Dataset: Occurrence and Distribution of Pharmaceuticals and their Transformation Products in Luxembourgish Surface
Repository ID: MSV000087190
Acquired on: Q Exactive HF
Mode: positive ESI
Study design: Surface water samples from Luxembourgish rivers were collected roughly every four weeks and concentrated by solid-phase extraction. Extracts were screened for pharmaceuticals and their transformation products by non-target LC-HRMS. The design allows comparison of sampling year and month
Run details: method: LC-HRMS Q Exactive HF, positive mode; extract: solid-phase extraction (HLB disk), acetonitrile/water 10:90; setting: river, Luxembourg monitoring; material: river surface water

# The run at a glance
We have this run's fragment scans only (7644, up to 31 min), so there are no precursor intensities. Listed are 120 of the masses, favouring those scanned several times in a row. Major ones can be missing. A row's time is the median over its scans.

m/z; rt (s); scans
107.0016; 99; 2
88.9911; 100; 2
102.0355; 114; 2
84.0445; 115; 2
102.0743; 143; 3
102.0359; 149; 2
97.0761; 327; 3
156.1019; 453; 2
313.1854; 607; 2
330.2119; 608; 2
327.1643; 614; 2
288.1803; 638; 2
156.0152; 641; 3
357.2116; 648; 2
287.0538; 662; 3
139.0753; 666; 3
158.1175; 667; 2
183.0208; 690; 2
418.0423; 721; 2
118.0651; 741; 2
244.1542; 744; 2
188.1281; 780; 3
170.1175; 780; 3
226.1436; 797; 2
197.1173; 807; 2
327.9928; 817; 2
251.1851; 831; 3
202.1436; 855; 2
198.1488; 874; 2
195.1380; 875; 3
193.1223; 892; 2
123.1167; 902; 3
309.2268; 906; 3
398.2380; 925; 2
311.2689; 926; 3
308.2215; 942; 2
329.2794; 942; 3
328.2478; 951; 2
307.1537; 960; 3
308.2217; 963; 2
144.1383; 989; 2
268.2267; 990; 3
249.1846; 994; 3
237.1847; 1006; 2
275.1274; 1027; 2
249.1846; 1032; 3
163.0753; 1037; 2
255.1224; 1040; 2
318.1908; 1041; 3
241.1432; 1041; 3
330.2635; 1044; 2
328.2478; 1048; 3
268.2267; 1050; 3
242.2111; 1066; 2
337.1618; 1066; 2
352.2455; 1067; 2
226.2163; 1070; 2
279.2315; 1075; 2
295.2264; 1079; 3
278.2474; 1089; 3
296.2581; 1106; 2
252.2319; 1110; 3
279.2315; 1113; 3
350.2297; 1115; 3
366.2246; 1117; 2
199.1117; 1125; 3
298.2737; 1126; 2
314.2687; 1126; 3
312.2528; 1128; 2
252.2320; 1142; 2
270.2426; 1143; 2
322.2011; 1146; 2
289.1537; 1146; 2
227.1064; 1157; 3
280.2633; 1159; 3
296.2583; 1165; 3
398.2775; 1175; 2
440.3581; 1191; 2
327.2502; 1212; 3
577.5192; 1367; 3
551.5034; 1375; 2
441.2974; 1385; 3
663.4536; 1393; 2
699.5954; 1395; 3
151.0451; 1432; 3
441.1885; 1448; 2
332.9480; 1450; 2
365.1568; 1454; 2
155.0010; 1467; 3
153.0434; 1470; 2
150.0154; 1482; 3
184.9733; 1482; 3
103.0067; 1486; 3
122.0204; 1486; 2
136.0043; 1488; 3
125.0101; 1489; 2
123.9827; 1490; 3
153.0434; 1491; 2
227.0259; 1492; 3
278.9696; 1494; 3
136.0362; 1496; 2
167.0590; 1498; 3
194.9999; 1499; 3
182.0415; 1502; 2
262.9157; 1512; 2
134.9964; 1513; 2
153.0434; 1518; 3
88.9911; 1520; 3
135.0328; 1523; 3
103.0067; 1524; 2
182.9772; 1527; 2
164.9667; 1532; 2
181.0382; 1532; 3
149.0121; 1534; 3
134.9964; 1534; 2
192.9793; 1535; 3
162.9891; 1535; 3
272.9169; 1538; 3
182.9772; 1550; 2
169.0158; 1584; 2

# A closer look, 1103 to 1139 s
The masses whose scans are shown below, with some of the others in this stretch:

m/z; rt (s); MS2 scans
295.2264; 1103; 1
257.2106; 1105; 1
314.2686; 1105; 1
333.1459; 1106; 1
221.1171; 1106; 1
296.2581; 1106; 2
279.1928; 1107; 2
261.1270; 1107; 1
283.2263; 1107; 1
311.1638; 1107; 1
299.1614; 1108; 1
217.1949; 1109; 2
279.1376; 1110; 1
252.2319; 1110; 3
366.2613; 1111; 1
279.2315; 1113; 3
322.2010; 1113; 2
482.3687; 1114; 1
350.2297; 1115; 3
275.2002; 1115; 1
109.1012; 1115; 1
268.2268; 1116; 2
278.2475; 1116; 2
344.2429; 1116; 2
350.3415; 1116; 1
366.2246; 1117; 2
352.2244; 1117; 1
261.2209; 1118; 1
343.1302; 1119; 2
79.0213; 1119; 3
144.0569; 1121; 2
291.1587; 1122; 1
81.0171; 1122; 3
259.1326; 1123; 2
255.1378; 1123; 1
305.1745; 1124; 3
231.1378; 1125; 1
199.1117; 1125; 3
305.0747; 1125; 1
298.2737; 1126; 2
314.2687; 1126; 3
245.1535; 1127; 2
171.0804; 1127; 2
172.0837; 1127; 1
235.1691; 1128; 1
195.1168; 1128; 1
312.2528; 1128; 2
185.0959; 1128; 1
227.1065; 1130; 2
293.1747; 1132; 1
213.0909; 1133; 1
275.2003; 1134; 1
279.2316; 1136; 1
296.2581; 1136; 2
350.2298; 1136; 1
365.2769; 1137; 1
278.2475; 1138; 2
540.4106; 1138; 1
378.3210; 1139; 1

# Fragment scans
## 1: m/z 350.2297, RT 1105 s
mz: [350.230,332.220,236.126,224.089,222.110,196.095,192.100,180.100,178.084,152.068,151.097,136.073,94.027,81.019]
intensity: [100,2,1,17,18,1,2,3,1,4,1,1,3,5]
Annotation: Likely formula C18H33NO4 ([M+Na]+, ion C18H33NNaO4+). (p = 0.93).
Chance of each structure for C18H33NO4 [M+Na]+:
  9-nitrooctadecenoic acid, CCCCCCCCC=C(CCCCCCCC(=O)O)[N+](=O)[O-], p=0.07
  N,18-dihydroxy-18-oxooctadeca-6,9-dien-9-amine oxide, CCCCCC=CCC(=CCCCCCCCC(=O)O)[NH+]([O-])O, p=0.03
  other, p=0.90
Peak formulas, by exact mass:
  94.027 C3H5NNaO+
  136.073 C6H11NNaO+
  151.097 C6H15O4+
  152.068 C6H11NNaO2+
  178.084 C8H13NNaO2+
  180.100 C8H15NNaO2+
  192.100 C9H15NNaO2+
  196.095 C8H15NNaO3+
  222.110 C10H17NNaO3+
  224.089 C9H15NNaO4+
  236.126 C11H19NNaO3+
  332.220 C18H31NNaO3+ (loss of H2O)
  350.230 precursor

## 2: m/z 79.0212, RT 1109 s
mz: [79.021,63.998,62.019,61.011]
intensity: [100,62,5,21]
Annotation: Dimethyl sulfoxide, C[S+](C)[O-]; C2H6OS, [M+H]+. No standard was run. (p = 0.90).
Chance of each structure for C2H6OS [M+H]+:
  Dimethyl sulfoxide, C[S+](C)[O-], p=0.90
  other, p=0.10
Peak formulas, by exact mass:
  61.011 C2H5S+ (loss of H2O)
  79.021 precursor

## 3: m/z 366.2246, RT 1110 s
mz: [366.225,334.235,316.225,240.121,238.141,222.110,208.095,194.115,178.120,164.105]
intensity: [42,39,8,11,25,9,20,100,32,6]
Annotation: Ion formula probably C18H33NNaO5+. Another ion of the same compound would help confirm this. (p = 0.73).
Peak formulas, by exact mass:
  164.105 C8H15NNaO+
  178.120 C9H17NNaO+
  194.115 C9H17NNaO2+
  208.095 C9H15NNaO3+
  222.110 C10H17NNaO3+
  238.141 C11H21NNaO3+
  240.121 C10H19NNaO4+
  366.225 precursor

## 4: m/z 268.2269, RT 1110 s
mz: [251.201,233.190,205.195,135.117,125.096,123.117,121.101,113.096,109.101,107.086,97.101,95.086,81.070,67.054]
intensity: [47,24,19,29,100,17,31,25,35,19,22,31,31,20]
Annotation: Ion formula C16H30NO2+; adduct and structure open. (p = 0.96).
Peak formulas, by exact mass:
  67.054 C5H7+
  81.070 C6H9+
  95.086 C7H11+
  97.101 C7H13+
  107.086 C8H11+
  109.101 C8H13+
  113.096 C7H13O+
  121.101 C9H13+
  123.117 C9H15+
  125.096 C8H13O+
  135.117 C10H15+
  205.195 C15H25+ (loss of CH5NO2)
  233.190 C16H25O+ (loss of H2O + NH3)
  251.201 C16H27O2+ (loss of NH3)

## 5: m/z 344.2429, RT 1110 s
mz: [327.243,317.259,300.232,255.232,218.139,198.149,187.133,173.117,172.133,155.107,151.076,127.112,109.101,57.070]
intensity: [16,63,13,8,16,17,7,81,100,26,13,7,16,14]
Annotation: Ion formula probably C18H34NO5+. This scan alone may not settle the call. (p = 0.77).
Peak formulas, by exact mass:
  57.070 C4H9+
  109.101 C8H13+
  127.112 C8H15O+
  151.076 C9H11O2+
  155.107 C9H15O2+
  172.133 C9H18NO2+
  173.117 C9H17O3+
  187.133 C10H19O3+
  198.149 C11H20NO2+
  218.139 C10H20NO4+
  255.232 C16H31O2+ (loss of C2H3NO3)

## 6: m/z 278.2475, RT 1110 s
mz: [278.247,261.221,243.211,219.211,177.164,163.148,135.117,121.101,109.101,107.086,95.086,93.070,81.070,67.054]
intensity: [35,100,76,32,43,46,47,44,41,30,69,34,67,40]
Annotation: Ion formula C18H32NO+; adduct and structure open. (p = 0.96).
Peak formulas, by exact mass:
  67.054 C5H7+
  81.070 C6H9+
  93.070 C7H9+
  95.086 C7H11+
  107.086 C8H11+
  109.101 C8H13+
  121.101 C9H13+
  135.117 C10H15+
  163.148 C12H19+
  177.164 C13H21+
  219.211 C16H27+ (loss of C2H5NO)
  243.211 C18H27+ (loss of H2O + NH3)
  261.221 C18H29O+ (loss of NH3)
  278.247 precursor

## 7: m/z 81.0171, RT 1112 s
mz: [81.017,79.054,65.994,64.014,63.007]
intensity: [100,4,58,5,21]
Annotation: Precursor loses H2O to 63.007. No formula scored well. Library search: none.

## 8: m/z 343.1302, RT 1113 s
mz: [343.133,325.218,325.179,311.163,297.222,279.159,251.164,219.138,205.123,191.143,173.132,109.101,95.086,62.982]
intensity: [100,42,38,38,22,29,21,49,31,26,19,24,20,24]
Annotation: Low-mass fragments fit 173.132 C13H17+, 109.101 C8H13+, 95.086 C7H11+. No formula scored well. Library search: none.

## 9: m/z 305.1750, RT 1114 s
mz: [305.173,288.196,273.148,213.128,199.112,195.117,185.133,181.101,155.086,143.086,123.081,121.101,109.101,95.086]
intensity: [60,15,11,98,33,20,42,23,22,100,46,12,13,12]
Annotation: Ion formula C18H25O4+; adduct and structure open. (p = 1.00).
Peak formulas, by exact mass:
  95.086 C7H11+
  109.101 C8H13+
  121.101 C9H13+
  123.081 C8H11O+
  143.086 C11H11+
  155.086 C12H11+
  185.133 C14H17+
  195.117 C15H15+
  199.112 C14H15O+
  213.128 C15H17O+ (loss of C3H8O3)
  273.148 C17H21O3+ (loss of CH4O)
  305.173 precursor

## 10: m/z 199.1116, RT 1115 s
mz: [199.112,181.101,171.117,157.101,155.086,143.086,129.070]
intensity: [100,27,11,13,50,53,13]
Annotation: Ion formula C14H15O+; adduct and structure open. (p = 1.00).
Peak formulas, by exact mass:
  129.070 C10H9+ (loss of C4H6O)
  143.086 C11H11+ (loss of C3H4O)
  155.086 C12H11+ (loss of C2H4O)
  157.101 C12H13+ (loss of C2H2O)
  171.117 C13H15+ (loss of CO)
  181.101 C14H13+ (loss of H2O)
  199.112 precursor

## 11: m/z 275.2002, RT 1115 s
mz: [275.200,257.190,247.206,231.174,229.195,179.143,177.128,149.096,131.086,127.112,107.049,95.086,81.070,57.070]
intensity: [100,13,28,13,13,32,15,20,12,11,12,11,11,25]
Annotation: Ion formula C18H27O2+; adduct and structure open. (p = 1.00).
Peak formulas, by exact mass:
  57.070 C4H9+
  81.070 C6H9+
  95.086 C7H11+
  107.049 C7H7O+
  127.112 C8H15O+
  131.086 C10H11+
  149.096 C10H13O+
  177.128 C12H17O+ (loss of C6H10O)
  179.143 C12H19O+ (loss of C6H8O)
  229.195 C17H25+ (loss of CH2O2)
  231.174 C16H23O+ (loss of C2H4O)
  247.206 C17H27O+ (loss of CO)
  257.190 C18H25O+ (loss of H2O)
  275.200 precursor

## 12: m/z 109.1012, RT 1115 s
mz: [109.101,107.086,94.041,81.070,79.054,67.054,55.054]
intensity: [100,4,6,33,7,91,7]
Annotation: Ion formula C8H13+; adduct and structure open. (p = 1.00).
Peak formulas, by exact mass:
  55.054 C4H7+ (loss of C4H6)
  67.054 C5H7+ (loss of C3H6)
  79.054 C6H7+ (loss of C2H6)
  81.070 C6H9+ (loss of C2H4)
  109.101 precursor

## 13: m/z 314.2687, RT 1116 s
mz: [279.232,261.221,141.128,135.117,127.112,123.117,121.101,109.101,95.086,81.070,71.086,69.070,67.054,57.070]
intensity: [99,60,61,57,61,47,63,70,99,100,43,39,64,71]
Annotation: Ion formula C18H36NO3+; adduct and structure open. (p = 1.00).
Peak formulas, by exact mass:
  57.070 C4H9+
  67.054 C5H7+
  69.070 C5H9+
  71.086 C5H11+
  81.070 C6H9+
  95.086 C7H11+
  109.101 C8H13+
  121.101 C9H13+
  123.117 C9H15+
  127.112 C8H15O+
  135.117 C10H15+
  141.128 C9H17O+
  261.221 C18H29O+ (loss of 2 H2O + NH3)
  279.232 C18H31O2+ (loss of H2O + NH3)

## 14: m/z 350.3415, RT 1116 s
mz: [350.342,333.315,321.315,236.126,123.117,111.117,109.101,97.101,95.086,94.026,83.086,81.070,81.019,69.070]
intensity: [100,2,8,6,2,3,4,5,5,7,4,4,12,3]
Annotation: Ion formula probably C23H44NO+. Another ion of the same compound would help confirm this. (p = 0.67).
Peak formulas, by exact mass:
  69.070 C5H9+
  81.070 C6H9+
  83.086 C6H11+
  95.086 C7H11+
  97.101 C7H13+
  109.101 C8H13+
  111.117 C8H15+
  123.117 C9H15+
  321.315 C22H41O+ (loss of CH3N)
  333.315 C23H41O+ (loss of NH3)
  350.342 precursor

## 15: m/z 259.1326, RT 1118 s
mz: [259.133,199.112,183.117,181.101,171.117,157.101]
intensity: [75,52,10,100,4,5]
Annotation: Ion formula C16H19O3+; adduct and structure open. (p = 1.00).
Peak formulas, by exact mass:
  157.101 C12H13+
  171.117 C13H15+ (loss of C3H4O3)
  181.101 C14H13+ (loss of C2H6O3)
  183.117 C14H15+ (loss of C2H4O3)
  199.112 C14H15O+ (loss of C2H4O2)
  259.133 precursor

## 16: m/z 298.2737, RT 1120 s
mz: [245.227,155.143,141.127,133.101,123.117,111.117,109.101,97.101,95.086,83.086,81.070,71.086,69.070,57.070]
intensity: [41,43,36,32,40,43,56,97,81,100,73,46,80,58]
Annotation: Ion formula C18H36NO2+; adduct and structure open. (p = 1.00).
Peak formulas, by exact mass:
  57.070 C4H9+
  69.070 C5H9+
  71.086 C5H11+
  81.070 C6H9+
  83.086 C6H11+
  95.086 C7H11+
  97.101 C7H13+
  109.101 C8H13+
  111.117 C8H15+
  123.117 C9H15+
  133.101 C10H13+
  141.127 C9H17O+
  155.143 C10H19O+
  245.227 C18H29+ (loss of 2 H2O + NH3)

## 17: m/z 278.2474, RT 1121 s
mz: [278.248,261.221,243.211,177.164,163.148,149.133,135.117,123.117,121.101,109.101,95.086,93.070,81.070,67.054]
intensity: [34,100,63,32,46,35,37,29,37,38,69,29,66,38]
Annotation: Ion formula C18H32NO+; adduct and structure open. (p = 0.96).
Peak formulas, by exact mass:
  67.054 C5H7+
  81.070 C6H9+
  93.070 C7H9+
  95.086 C7H11+
  109.101 C8H13+
  121.101 C9H13+
  123.117 C9H15+
  135.117 C10H15+
  149.133 C11H17+
  163.148 C12H19+
  177.164 C13H21+
  243.211 C18H27+ (loss of H2O + NH3)
  261.221 C18H29O+ (loss of NH3)
  278.248 precursor

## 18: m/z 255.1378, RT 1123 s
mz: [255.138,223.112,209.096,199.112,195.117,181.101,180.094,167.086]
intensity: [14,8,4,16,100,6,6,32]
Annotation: Ion formula C17H19O2+; adduct and structure open. (p = 0.99).
Peak formulas, by exact mass:
  167.086 C13H11+ (loss of C4H8O2)
  181.101 C14H13+ (loss of C3H6O2)
  195.117 C15H15+ (loss of C2H4O2)
  199.112 C14H15O+ (loss of C3H4O)
  209.096 C15H13O+ (loss of C2H6O)
  223.112 C16H15O+ (loss of CH4O)
  255.138 precursor

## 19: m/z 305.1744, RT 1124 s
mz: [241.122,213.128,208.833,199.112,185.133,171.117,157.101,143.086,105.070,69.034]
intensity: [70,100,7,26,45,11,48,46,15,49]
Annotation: Ion formula C18H25O4+; adduct and structure open. (p = 0.99).
Peak formulas, by exact mass:
  69.034 C4H5O+
  105.070 C8H9+
  143.086 C11H11+
  157.101 C12H13+
  171.117 C13H15+
  185.133 C14H17+
  199.112 C14H15O+
  213.128 C15H17O+ (loss of C3H8O3)
  241.122 C16H17O2+

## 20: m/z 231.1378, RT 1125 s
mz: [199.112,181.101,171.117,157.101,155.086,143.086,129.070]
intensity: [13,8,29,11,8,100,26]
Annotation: Ion formula C15H19O2+; adduct and structure open. (p = 0.99).
Peak formulas, by exact mass:
  129.070 C10H9+
  143.086 C11H11+ (loss of C4H8O2)
  155.086 C12H11+ (loss of C3H8O2)
  157.101 C12H13+ (loss of C3H6O2)
  171.117 C13H15+ (loss of C2H4O2)
  181.101 C14H13+
  199.112 C14H15O+ (loss of CH4O)

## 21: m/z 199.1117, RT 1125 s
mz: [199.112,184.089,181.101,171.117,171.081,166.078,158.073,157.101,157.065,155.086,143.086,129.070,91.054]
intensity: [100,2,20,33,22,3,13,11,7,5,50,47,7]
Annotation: Ion formula C14H15O+; adduct and structure open. (p = 1.00).
Peak formulas, by exact mass:
  91.054 C7H7+
  129.070 C10H9+ (loss of C4H6O)
  143.086 C11H11+ (loss of C3H4O)
  155.086 C12H11+ (loss of C2H4O)
  157.065 C11H9O+ (loss of C3H6)
  157.101 C12H13+ (loss of C2H2O)
  158.073 C11H10O+•
  171.081 C12H11O+ (loss of C2H4)
  171.117 C13H15+ (loss of CO)
  181.101 C14H13+ (loss of H2O)
  199.112 precursor

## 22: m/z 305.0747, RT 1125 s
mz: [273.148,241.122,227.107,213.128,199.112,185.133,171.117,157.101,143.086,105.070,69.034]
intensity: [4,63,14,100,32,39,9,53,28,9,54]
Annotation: Low-mass fragments fit 105.070 C8H9+, 69.034 C4H5O+. Tentative formulas, best first: C16H18O2PS+, score 0.23. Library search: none.

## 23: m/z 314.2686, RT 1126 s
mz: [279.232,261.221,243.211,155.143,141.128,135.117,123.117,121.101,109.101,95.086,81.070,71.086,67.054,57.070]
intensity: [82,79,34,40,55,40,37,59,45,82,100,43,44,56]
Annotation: Ion formula C18H36NO3+; adduct and structure open. (p = 1.00).
Peak formulas, by exact mass:
  57.070 C4H9+
  67.054 C5H7+
  71.086 C5H11+
  81.070 C6H9+
  95.086 C7H11+
  109.101 C8H13+
  121.101 C9H13+
  123.117 C9H15+
  135.117 C10H15+
  141.128 C9H17O+
  155.143 C10H19O+
  243.211 C18H27+
  261.221 C18H29O+ (loss of 2 H2O + NH3)
  279.232 C18H31O2+ (loss of H2O + NH3)

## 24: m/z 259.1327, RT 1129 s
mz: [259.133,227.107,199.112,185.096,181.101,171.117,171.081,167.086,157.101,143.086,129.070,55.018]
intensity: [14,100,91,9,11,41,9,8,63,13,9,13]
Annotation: Ion formula C16H19O3+; adduct and structure open. (p = 1.00).
Peak formulas, by exact mass:
  55.018 C3H3O+
  129.070 C10H9+
  143.086 C11H11+
  157.101 C12H13+
  167.086 C13H11+ (loss of C3H8O3)
  171.081 C12H11O+ (loss of C4H8O2)
  171.117 C13H15+ (loss of C3H4O3)
  181.101 C14H13+ (loss of C2H6O3)
  185.096 C13H13O+ (loss of C3H6O2)
  199.112 C14H15O+ (loss of C2H4O2)
  227.107 C15H15O2+ (loss of CH4O)
  259.133 precursor

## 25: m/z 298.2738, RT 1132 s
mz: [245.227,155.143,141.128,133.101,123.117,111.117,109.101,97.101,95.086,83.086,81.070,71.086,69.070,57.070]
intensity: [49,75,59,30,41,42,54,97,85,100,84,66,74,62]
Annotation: Ion formula C18H36NO2+; adduct and structure open. (p = 1.00).
Peak formulas, by exact mass:
  57.070 C4H9+
  69.070 C5H9+
  71.086 C5H11+
  81.070 C6H9+
  83.086 C6H11+
  95.086 C7H11+
  97.101 C7H13+
  109.101 C8H13+
  111.117 C8H15+
  123.117 C9H15+
  133.101 C10H13+
  141.128 C9H17O+
  155.143 C10H19O+
  245.227 C18H29+ (loss of 2 H2O + NH3)

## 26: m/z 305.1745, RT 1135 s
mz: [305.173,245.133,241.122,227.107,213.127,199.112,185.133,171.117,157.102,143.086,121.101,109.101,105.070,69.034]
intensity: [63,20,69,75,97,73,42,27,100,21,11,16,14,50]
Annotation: Ion formula C18H25O4+; adduct and structure open. (p = 0.99).
Chance of each structure for C18H24O4 [M+H]+:
  COC(=O)C(C(=O)OC)=C1C=C2C=C(C)CCC2C(C)(C)C1, p=0.08
  COC(=O)CC1C(CC(=O)OC)C2CC1C1C3C=CC(C3)C21, p=0.04
  COC(=O)CC1C2CC3C(CC(=O)OC)C4CC1C1C2C3C41, p=0.03
  other, p=0.85
Peak formulas, by exact mass:
  69.034 C4H5O+
  105.070 C8H9+
  109.101 C8H13+
  121.101 C9H13+
  143.086 C11H11+
  157.102 C12H13+
  171.117 C13H15+
  185.133 C14H17+
  199.112 C14H15O+
  213.127 C15H17O+ (loss of C3H8O3)
  227.107 C15H15O2+
  241.122 C16H17O2+
  305.173 precursor

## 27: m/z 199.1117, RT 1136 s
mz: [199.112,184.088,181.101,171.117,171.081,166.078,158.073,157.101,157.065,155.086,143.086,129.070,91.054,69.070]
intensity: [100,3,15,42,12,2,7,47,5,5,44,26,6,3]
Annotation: Ion formula C14H15O+; adduct and structure open. (p = 1.00).
Peak formulas, by exact mass:
  69.070 C5H9+
  91.054 C7H7+
  129.070 C10H9+ (loss of C4H6O)
  143.086 C11H11+ (loss of C3H4O)
  155.086 C12H11+ (loss of C2H4O)
  157.065 C11H9O+ (loss of C3H6)
  157.101 C12H13+ (loss of C2H2O)
  158.073 C11H10O+•
  171.081 C12H11O+ (loss of C2H4)
  171.117 C13H15+ (loss of CO)
  181.101 C14H13+ (loss of H2O)
  199.112 precursor

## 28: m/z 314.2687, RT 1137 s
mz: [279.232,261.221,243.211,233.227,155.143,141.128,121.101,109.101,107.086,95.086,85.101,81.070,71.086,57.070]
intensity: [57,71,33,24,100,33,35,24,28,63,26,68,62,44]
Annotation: Ion formula C18H36NO3+; adduct and structure open. (p = 1.00).
Peak formulas, by exact mass:
  57.070 C4H9+
  71.086 C5H11+
  81.070 C6H9+
  85.101 C6H13+
  95.086 C7H11+
  107.086 C8H11+
  109.101 C8H13+
  121.101 C9H13+
  141.128 C9H17O+
  155.143 C10H19O+
  233.227 C17H29+
  243.211 C18H27+
  261.221 C18H29O+ (loss of 2 H2O + NH3)
  279.232 C18H31O2+ (loss of H2O + NH3)

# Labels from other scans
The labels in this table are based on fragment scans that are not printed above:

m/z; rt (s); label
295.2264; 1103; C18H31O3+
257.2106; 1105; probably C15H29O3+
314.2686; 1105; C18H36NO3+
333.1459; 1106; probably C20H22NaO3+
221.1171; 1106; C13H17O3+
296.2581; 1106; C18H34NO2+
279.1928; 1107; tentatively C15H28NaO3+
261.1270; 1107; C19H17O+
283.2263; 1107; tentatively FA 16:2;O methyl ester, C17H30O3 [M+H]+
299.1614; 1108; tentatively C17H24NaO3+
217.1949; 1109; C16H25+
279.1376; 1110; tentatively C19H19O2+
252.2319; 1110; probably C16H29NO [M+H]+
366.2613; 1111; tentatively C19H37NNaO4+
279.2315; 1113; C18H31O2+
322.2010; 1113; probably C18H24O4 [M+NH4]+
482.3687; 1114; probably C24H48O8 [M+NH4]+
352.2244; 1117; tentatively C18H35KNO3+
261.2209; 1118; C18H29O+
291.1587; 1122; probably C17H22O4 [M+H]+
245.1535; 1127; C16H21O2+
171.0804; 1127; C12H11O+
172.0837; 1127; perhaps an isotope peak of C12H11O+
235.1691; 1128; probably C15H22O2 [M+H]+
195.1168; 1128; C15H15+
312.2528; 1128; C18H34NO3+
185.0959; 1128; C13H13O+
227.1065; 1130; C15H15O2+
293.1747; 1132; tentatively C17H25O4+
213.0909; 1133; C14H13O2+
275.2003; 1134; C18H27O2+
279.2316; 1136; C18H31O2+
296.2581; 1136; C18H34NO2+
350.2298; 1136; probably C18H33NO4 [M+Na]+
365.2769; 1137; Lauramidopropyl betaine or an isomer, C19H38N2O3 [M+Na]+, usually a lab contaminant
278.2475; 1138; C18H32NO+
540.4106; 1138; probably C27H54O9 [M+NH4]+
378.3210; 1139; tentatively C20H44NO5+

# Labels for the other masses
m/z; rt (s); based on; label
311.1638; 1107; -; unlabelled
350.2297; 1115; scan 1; probably C18H33NO4 [M+Na]+
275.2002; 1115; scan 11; C18H27O2+
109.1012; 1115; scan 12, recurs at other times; C8H13+ (perhaps background, or a peak's tail)
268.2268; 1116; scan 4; C16H30NO2+
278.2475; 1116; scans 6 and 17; C18H32NO+
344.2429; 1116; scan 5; tentatively C18H34NO5+
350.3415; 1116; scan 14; tentatively C23H44NO+
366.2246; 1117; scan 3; tentatively C18H33NNaO5+
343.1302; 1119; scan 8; unlabelled
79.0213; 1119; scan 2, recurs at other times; Dimethyl sulfoxide, C2H6OS [M+H]+, usually a lab contaminant (perhaps background, or a peak's tail)
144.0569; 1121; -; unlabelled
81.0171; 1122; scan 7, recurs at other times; unlabelled (perhaps background, or a peak's tail)
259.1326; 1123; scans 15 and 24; C16H19O3+
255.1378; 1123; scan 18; C17H19O2+
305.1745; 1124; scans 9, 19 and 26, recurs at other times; C18H25O4+ (perhaps background, or a peak's tail)
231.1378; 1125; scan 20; C15H19O2+
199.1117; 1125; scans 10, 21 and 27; C14H15O+
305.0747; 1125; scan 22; unlabelled
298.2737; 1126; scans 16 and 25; C18H36NO2+
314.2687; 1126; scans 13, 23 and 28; C18H36NO3+